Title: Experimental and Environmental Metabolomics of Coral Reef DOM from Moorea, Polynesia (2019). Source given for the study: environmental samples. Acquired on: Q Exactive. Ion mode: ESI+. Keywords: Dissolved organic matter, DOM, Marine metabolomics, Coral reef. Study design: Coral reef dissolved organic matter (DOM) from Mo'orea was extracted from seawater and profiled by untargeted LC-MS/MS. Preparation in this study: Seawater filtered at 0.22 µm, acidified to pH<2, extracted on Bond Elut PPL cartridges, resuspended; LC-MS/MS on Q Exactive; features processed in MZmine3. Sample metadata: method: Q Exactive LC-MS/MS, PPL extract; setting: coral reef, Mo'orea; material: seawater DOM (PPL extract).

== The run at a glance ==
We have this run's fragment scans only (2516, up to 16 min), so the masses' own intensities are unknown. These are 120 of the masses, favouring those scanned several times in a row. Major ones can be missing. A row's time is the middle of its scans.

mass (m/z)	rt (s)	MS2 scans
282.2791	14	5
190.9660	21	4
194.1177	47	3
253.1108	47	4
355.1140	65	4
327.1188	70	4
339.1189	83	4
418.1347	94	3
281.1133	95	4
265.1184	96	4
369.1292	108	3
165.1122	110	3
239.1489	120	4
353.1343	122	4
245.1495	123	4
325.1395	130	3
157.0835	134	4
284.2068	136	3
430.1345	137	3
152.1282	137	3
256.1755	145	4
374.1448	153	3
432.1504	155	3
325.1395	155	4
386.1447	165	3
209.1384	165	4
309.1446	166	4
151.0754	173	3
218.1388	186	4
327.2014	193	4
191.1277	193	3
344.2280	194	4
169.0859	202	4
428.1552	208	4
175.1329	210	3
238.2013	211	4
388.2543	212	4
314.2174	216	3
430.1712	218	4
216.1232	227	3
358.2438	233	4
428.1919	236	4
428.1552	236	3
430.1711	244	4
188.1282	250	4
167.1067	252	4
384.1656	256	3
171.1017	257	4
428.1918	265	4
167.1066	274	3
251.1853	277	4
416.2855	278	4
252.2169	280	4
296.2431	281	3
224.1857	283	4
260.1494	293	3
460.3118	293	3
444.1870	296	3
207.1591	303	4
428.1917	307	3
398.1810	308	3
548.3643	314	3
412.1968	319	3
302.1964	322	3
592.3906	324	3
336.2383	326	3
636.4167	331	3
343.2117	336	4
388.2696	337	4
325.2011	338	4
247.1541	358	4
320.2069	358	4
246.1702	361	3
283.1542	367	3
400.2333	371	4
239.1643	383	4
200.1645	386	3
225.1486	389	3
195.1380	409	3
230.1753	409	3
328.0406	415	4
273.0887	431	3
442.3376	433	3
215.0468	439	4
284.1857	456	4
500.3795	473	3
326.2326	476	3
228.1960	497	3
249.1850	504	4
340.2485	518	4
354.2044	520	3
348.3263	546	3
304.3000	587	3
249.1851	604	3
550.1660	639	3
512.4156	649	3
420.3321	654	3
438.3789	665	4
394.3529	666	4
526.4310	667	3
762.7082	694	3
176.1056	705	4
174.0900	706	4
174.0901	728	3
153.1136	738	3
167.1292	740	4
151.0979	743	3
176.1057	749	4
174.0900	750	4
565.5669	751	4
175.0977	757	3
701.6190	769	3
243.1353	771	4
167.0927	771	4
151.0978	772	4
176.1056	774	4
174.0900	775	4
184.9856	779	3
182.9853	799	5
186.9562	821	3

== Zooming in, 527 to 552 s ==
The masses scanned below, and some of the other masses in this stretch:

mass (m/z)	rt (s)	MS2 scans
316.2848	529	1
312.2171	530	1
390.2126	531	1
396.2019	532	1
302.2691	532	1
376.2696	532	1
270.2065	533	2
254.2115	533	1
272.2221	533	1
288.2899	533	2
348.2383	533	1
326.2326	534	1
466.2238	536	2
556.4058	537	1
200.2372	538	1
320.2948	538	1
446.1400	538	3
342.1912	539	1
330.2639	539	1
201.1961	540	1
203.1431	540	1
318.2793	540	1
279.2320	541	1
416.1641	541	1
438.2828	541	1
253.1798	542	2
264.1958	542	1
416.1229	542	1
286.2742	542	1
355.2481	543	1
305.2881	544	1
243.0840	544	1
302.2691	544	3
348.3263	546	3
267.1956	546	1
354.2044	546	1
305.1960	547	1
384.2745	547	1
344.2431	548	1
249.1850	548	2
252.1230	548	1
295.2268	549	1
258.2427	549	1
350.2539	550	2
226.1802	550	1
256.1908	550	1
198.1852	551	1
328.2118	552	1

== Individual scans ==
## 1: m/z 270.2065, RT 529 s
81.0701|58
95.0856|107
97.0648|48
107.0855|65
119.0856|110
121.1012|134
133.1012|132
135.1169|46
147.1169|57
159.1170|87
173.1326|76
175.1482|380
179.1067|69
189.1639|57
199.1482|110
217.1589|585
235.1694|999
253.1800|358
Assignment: Ion C15H28NO3+, likely [M+NH4]+ of C15H24O3; structure open.
Fragment ions: 253.1800 = C15H25O3+; 235.1694 = C15H23O2+; 217.1589 = C15H21O+; 199.1482 = C15H19+; 189.1639 = C14H21+; 175.1482 = C13H19+; 173.1326 = C13H17+; 159.1170 = C12H15+; 147.1169 = C11H15+; 135.1169 = C10H15+; 133.1012 = C10H13+; 121.1012 = C9H13+; 119.0856 = C9H11+; 107.0855 = C8H11+; 97.0648 = C6H9O+; 95.0856 = C7H11+; 81.0701 = C6H9+

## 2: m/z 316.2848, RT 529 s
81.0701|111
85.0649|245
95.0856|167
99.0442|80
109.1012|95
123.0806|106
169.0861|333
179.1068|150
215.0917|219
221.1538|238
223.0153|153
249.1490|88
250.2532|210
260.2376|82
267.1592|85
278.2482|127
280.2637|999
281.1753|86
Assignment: Ion C18H38NO3+, likely [M+H]+ of C18H37NO3; structure open.
Fragment ions: 280.2637 = C18H34NO+; 250.2532 = C17H32N+; 123.0806 = C8H11O+; 109.1012 = C8H13+; 99.0442 = C5H7O2+; 95.0856 = C7H11+; 85.0649 = C5H9O+; 81.0701 = C6H9+

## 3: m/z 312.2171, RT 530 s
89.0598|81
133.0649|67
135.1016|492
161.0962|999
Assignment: The ion is C17H30NO4+.
Fragment ions: 161.0962 = C11H13O+; 135.1016 = C6H15O3+; 133.0649 = C9H9O+

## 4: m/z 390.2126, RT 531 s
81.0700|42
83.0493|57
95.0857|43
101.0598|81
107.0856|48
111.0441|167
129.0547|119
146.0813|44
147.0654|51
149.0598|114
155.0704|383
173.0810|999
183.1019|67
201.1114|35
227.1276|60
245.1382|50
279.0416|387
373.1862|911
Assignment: Ion C18H32NO8+, likely [M+NH4]+ of C18H28O8; structure open.
Candidates for C18H28O8 [M+NH4]+, with the chance of each: 11% O=C1CCCCC(=O)OCCOC(=O)CCCCC(=O)OCCCCO1 (in silico); 89% something else
Fragment ions: 373.1862 = C18H29O8+; 245.1382 = C12H21O5+; 227.1276 = C12H19O4+; 183.1019 = C10H15O3+; 173.0810 = C8H13O4+; 155.0704 = C8H11O3+; 149.0598 = C9H9O2+; 147.0654 = C6H11O4+; 129.0547 = C6H9O3+; 111.0441 = C6H7O2+; 107.0856 = C8H11+; 101.0598 = C5H9O2+; 95.0857 = C7H11+; 83.0493 = C5H7O+; 81.0700 = C6H9+

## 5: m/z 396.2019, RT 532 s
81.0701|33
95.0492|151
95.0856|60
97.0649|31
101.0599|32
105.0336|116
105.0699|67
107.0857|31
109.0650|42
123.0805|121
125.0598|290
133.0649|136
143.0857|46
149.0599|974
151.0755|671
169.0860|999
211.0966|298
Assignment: Ion C20H30NO7+, likely [M+NH4]+ of C20H26O7; structure open.
Fragment ions: 211.0966 = C11H15O4+; 169.0860 = C9H13O3+; 151.0755 = C9H11O2+; 149.0599 = C9H9O2+; 143.0857 = C11H11+; 133.0649 = C9H9O+; 125.0598 = C7H9O2+; 123.0805 = C8H11O+; 109.0650 = C7H9O+; 105.0699 = C8H9+; 105.0336 = C7H5O+; 95.0856 = C7H11+; 95.0492 = C6H7O+

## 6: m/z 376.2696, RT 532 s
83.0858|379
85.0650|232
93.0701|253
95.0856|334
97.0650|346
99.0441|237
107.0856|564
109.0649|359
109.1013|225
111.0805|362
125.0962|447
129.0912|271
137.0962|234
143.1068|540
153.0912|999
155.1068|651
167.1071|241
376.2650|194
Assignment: Ion C19H38NO6+, likely [M+NH4]+ of C19H34O6; structure open.
Fragment ions: 167.1071 = C10H15O2+; 155.1068 = C9H15O2+; 153.0912 = C9H13O2+; 143.1068 = C8H15O2+; 137.0962 = C9H13O+; 129.0912 = C7H13O2+; 125.0962 = C8H13O+; 111.0805 = C7H11O+; 109.1013 = C8H13+; 109.0649 = C7H9O+; 107.0856 = C8H11+; 99.0441 = C5H7O2+; 97.0650 = C6H9O+; 95.0856 = C7H11+; 93.0701 = C7H9+; 85.0650 = C5H9O+; 83.0858 = C6H11+

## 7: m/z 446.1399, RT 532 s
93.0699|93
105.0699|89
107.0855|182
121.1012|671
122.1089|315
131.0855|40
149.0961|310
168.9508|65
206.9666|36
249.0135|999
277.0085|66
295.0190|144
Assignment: Fragments with one fitting formula: 149.0961 C10H13O+, 121.1012 C9H13+, 107.0855 C8H11+, 105.0699 C8H9+, 93.0699 C7H9+. No confident formula. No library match.

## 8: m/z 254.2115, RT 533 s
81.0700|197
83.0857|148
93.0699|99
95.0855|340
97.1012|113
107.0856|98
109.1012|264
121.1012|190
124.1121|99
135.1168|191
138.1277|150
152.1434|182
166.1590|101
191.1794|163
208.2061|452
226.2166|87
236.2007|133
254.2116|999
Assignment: The ion is C15H28NO2+.
Fragment ions: 254.2116 = C15H28NO2+ precursor; 236.2007 = C15H26NO+; 226.2166 = C14H28NO+; 208.2061 = C14H26N+; 191.1794 = C14H23+; 166.1590 = C11H20N+; 152.1434 = C10H18N+; 138.1277 = C9H16N+; 135.1168 = C10H15+; 124.1121 = C8H14N+; 121.1012 = C9H13+; 109.1012 = C8H13+; 107.0856 = C8H11+; 97.1012 = C7H13+; 95.0855 = C7H11+; 93.0699 = C7H9+; 83.0857 = C6H11+; 81.0700 = C6H9+

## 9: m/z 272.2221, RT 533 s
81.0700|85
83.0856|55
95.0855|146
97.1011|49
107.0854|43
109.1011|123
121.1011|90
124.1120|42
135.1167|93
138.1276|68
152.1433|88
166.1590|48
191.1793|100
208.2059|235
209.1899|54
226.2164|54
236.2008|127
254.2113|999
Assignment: Ion C15H30NO3+, likely [M+H]+ of C15H29NO3; structure open.
Candidates for C15H29NO3 [M+H]+, with the chance of each: 16% 15-amino-15-oxopentadecanoic acid, NC(=O)CCCCCCCCCCCCCC(=O)O (in silico); 84% something else
Fragment ions: 254.2113 = C15H28NO2+; 236.2008 = C15H26NO+; 226.2164 = C14H28NO+; 209.1899 = C14H25O+; 208.2059 = C14H26N+; 191.1793 = C14H23+; 166.1590 = C11H20N+; 152.1433 = C10H18N+; 138.1276 = C9H16N+; 135.1167 = C10H15+; 124.1120 = C8H14N+; 121.1011 = C9H13+; 109.1011 = C8H13+; 107.0854 = C8H11+; 97.1011 = C7H13+; 95.0855 = C7H11+; 83.0856 = C6H11+; 81.0700 = C6H9+

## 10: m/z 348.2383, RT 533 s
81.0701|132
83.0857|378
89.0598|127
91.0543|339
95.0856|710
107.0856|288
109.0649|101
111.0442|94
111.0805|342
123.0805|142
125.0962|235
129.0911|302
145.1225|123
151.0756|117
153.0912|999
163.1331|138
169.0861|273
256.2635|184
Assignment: Ion C17H34NO6+, likely [M+NH4]+ of C17H30O6; structure open.
Fragment ions: 169.0861 = C9H13O3+; 163.1331 = C8H19O3+; 153.0912 = C9H13O2+; 151.0756 = C9H11O2+; 145.1225 = C8H17O2+; 129.0911 = C7H13O2+; 125.0962 = C8H13O+; 123.0805 = C8H11O+; 111.0805 = C7H11O+; 111.0442 = C6H7O2+; 109.0649 = C7H9O+; 107.0856 = C8H11+; 95.0856 = C7H11+; 91.0543 = C7H7+; 89.0598 = C4H9O2+; 83.0857 = C6H11+; 81.0701 = C6H9+

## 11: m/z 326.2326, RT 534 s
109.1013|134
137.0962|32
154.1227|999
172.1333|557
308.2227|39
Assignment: The ion is C18H32NO4+.
Fragment ions: 172.1333 = C9H18NO2+; 154.1227 = C9H16NO+; 109.1013 = C8H13+

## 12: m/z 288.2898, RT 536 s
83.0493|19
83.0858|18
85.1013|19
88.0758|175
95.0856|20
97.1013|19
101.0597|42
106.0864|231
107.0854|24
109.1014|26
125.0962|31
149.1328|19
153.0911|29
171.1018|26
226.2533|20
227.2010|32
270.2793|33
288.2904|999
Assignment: The ion is C17H38NO2+.
Fragment ions: 288.2904 = C17H38NO2+ precursor; 270.2793 = C17H36NO+; 226.2533 = C15H32N+; 149.1328 = C11H17+; 125.0962 = C8H13O+; 109.1014 = C8H13+; 107.0854 = C8H11+; 101.0597 = C5H9O2+; 97.1013 = C7H13+; 95.0856 = C7H11+; 85.1013 = C6H13+; 83.0858 = C6H11+; 83.0493 = C5H7O+

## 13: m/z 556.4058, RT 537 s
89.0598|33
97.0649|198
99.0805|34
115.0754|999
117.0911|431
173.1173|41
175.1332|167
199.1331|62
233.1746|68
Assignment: Ion C27H58NO10+, likely [M+NH4]+ of C27H54O10; structure open.
Fragment ions: 233.1746 = C12H25O4+; 199.1331 = C11H19O3+; 175.1332 = C9H19O3+; 173.1173 = C9H17O3+; 117.0911 = C6H13O2+; 115.0754 = C6H11O2+; 97.0649 = C6H9O+

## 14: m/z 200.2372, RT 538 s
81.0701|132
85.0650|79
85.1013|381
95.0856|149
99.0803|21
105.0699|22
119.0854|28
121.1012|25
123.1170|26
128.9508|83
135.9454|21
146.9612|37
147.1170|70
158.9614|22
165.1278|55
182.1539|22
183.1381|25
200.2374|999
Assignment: The ion is C13H30N+.

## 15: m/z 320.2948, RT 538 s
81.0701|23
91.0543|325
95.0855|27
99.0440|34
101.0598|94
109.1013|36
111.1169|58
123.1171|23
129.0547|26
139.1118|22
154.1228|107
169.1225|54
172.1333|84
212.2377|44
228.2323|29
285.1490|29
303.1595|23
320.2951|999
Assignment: The ion is C21H38NO+.
Fragment ions: 320.2951 = C21H38NO+ precursor; 228.2323 = C14H30NO+; 212.2377 = C14H30N+; 154.1228 = C9H16NO+; 139.1118 = C9H15O+; 123.1171 = C9H15+; 111.1169 = C8H15+; 109.1013 = C8H13+; 95.0855 = C7H11+; 91.0543 = C7H7+; 81.0701 = C6H9+

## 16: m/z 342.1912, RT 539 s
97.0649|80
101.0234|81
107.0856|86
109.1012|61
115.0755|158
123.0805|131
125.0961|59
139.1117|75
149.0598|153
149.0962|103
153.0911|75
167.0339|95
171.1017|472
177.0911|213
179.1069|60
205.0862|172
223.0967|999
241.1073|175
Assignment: Ion C17H28NO6+, likely [M+NH4]+ of C17H24O6; structure open.
Fragment ions: 241.1073 = C12H17O5+; 223.0967 = C12H15O4+; 179.1069 = C11H15O2+; 177.0911 = C11H13O2+; 171.1017 = C9H15O3+; 167.0339 = C8H7O4+; 153.0911 = C9H13O2+; 149.0962 = C10H13O+; 149.0598 = C9H9O2+; 139.1117 = C9H15O+; 125.0961 = C8H13O+; 123.0805 = C8H11O+; 115.0755 = C6H11O2+; 109.1012 = C8H13+; 107.0856 = C8H11+; 101.0234 = C4H5O3+; 97.0649 = C6H9O+

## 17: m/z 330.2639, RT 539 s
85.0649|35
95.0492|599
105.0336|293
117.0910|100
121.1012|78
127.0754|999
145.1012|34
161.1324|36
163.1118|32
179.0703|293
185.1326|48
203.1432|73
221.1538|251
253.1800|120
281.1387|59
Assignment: Ion C18H36NO4+, likely [M+NH4]+ of C18H32O4; structure open.
Fragment ions: 253.1800 = C15H25O3+; 127.0754 = C7H11O2+; 121.1012 = C9H13+; 117.0910 = C6H13O2+; 105.0336 = C7H5O+; 95.0492 = C6H7O+

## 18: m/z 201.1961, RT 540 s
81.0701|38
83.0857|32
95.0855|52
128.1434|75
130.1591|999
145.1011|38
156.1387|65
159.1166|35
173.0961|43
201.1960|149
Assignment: Ion C11H25N2O+, likely [M+H]+ of C11H24N2O; structure open.
Fragment ions: 201.1960 = C11H25N2O+ precursor; 156.1387 = C9H18NO+; 130.1591 = C8H20N+; 128.1434 = C8H18N+; 95.0855 = C7H11+

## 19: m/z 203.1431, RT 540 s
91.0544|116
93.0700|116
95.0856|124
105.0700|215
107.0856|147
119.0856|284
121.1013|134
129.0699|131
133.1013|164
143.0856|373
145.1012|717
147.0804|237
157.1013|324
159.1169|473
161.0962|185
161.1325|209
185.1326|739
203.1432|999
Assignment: The ion is C14H19O+.
Fragment ions: 203.1432 = C14H19O+ precursor; 185.1326 = C14H17+; 161.1325 = C12H17+; 161.0962 = C11H13O+; 159.1169 = C12H15+; 157.1013 = C12H13+; 147.0804 = C10H11O+; 145.1012 = C11H13+; 143.0856 = C11H11+; 133.1013 = C10H13+; 129.0699 = C10H9+; 121.1013 = C9H13+; 119.0856 = C9H11+; 107.0856 = C8H11+; 105.0700 = C8H9+; 95.0856 = C7H11+; 93.0700 = C7H9+; 91.0544 = C7H7+

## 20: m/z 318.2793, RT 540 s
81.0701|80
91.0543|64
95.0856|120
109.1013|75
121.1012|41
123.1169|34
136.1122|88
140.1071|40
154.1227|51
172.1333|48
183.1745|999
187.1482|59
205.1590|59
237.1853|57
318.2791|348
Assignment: The ion is C21H36NO+.
Fragment ions: 318.2791 = C21H36NO+ precursor; 205.1590 = C14H21O+; 187.1482 = C14H19+; 183.1745 = C12H23O+; 154.1227 = C9H16NO+; 140.1071 = C8H14NO+; 136.1122 = C9H14N+; 121.1012 = C9H13+; 109.1013 = C8H13+; 95.0856 = C7H11+; 91.0543 = C7H7+; 81.0701 = C6H9+

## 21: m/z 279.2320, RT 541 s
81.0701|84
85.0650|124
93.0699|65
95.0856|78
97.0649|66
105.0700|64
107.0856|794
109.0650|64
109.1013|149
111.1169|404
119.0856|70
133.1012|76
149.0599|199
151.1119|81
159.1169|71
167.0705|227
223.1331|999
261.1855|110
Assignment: Fragments with one fitting formula: 151.1119 C10H15O+, 133.1012 C10H13+, 119.0856 C9H11+, 111.1169 C8H15+, 109.1013 C8H13+, 109.0650 C7H9O+, 107.0856 C8H11+, 105.0700 C8H9+, 97.0649 C6H9O+, 95.0856 C7H11+, 93.0699 C7H9+, 85.0650 C5H9O+, 81.0701 C6H9+. No confident formula. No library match.

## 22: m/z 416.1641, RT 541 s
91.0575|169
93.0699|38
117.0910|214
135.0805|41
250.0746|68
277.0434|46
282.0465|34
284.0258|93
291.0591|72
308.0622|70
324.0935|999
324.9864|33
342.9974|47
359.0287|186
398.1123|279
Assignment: Fragments with one fitting formula: 117.0910 C6H13O2+. Formula candidates: C21H26N3O4S+, score 0.49. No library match.

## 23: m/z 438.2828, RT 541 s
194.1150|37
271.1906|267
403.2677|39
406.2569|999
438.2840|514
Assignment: Best ion formula, uncertain: C22H41NNaO6+.
Fragment ions: 438.2840 = C22H41NNaO6+ precursor; 406.2569 = C21H37NNaO5+; 271.1906 = C15H27O4+

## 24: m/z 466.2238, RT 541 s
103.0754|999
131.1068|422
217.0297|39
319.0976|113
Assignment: Fragments with one fitting formula: 131.1068 C7H15O2+, 103.0754 C5H11O2+. Formula candidates: C27H32NO6+, score 0.15; C22H37NNaO6S+, score 0.08. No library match.

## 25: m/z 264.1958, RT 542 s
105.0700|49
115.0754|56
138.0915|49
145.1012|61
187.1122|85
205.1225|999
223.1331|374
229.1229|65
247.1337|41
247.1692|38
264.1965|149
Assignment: The ion is C16H26NO2+.
Fragment ions: 264.1965 = C16H26NO2+ precursor; 205.1225 = C13H17O2+; 187.1122 = C13H15O+; 145.1012 = C11H13+; 138.0915 = C8H12NO+; 115.0754 = C6H11O2+; 105.0700 = C8H9+

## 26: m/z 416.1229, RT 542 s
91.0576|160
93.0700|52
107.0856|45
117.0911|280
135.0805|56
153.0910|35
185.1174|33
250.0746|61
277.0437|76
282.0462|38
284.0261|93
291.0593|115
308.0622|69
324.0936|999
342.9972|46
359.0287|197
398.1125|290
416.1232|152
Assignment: Precursor loses H2O to 398.1125. Fragments with one fitting formula: 135.0805 C9H11O+, 117.0911 C6H13O2+, 93.0700 C7H9+. No confident formula. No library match.

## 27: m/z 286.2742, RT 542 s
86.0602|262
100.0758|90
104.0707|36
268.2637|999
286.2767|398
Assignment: Ion C17H36NO2+, likely [M+H]+ of C17H35NO2; structure open.
Fragment ions: 286.2767 = C17H36NO2+ precursor; 268.2637 = C17H34NO+; 100.0758 = C5H10NO+; 86.0602 = C4H8NO+

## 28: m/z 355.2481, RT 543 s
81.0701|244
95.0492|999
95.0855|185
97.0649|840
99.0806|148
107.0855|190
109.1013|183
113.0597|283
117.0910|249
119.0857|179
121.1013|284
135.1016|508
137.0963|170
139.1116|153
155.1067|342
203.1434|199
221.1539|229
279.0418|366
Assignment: Ion C20H35O5+, likely [M+H]+ of C20H34O5; structure open.
Fragment ions: 221.1539 = C14H21O2+; 155.1067 = C9H15O2+; 139.1116 = C9H15O+; 137.0963 = C9H13O+; 135.1016 = C6H15O3+; 121.1013 = C9H13+; 119.0857 = C9H11+; 117.0910 = C6H13O2+; 113.0597 = C6H9O2+; 109.1013 = C8H13+; 107.0855 = C8H11+; 99.0806 = C6H11O+; 97.0649 = C6H9O+; 95.0855 = C7H11+; 95.0492 = C6H7O+; 81.0701 = C6H9+

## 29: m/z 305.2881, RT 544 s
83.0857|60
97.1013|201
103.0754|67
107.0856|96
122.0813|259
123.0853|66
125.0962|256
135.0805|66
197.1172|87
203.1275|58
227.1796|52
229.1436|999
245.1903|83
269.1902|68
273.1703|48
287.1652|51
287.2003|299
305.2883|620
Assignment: Best ion formula, uncertain: C17H38NO3+. What was isolated is the M+1 isotope of that ion.

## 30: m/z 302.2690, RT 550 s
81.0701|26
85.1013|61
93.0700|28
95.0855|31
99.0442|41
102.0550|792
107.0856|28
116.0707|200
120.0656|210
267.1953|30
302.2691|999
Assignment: Best ion formula, uncertain: C17H36NO3+.
Fragment ions: 302.2691 = C17H36NO3+ precursor; 120.0656 = C4H10NO3+; 116.0707 = C5H10NO2+; 102.0550 = C4H8NO2+; 99.0442 = C5H7O2+; 85.1013 = C6H13+

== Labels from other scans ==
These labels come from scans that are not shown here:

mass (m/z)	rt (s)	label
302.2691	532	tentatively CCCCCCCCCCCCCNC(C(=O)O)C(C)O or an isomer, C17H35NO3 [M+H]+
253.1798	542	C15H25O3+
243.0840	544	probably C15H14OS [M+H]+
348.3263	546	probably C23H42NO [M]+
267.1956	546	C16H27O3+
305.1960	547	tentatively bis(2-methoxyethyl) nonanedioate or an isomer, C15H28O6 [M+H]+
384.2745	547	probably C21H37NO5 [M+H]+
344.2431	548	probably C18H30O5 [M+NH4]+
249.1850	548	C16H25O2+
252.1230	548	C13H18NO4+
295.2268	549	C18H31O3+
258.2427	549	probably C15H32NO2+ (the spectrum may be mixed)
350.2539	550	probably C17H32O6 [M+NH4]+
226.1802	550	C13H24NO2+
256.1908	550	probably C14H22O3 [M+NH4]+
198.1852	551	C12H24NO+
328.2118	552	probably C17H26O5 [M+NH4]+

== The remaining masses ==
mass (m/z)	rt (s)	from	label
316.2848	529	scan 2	probably C18H37NO3 [M+H]+
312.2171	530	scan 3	C17H30NO4+
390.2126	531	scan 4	probably C18H28O8 [M+NH4]+
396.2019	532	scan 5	probably C20H26O7 [M+NH4]+
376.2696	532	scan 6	probably C19H34O6 [M+NH4]+
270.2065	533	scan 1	probably C15H24O3 [M+NH4]+
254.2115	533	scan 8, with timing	probably [M+H-H2O]+ of the molecule that gives 272.2221 (C15H29NO3)
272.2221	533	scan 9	probably C15H29NO3 [M+H]+
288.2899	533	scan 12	C17H38NO2+
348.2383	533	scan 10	probably C17H30O6 [M+NH4]+
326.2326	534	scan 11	C18H32NO4+
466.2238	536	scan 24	unassigned
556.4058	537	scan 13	probably C27H54O10 [M+NH4]+
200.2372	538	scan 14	probably C13H30N+
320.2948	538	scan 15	C21H38NO+
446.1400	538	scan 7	unassigned
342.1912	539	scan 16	probably C17H24O6 [M+NH4]+
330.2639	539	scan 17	probably C18H32O4 [M+NH4]+
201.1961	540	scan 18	probably C11H24N2O [M+H]+
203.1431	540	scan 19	C14H19O+
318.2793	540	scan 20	C21H36NO+
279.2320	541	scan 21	unassigned
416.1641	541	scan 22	unassigned
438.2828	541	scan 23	tentatively C22H41NNaO6+
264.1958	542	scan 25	C16H26NO2+
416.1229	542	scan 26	unassigned
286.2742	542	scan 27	probably C17H35NO2 [M+H]+
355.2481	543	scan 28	probably C20H34O5 [M+H]+
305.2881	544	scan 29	perhaps an isotope peak of C17H38NO3+
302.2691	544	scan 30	tentatively C17H36NO3+
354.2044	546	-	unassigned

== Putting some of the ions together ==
- At 533 s, 2 masses probably come from one molecule, C15H29NO3: 272.2221 [M+H]+ and 254.2115 [M+H-H2O]+.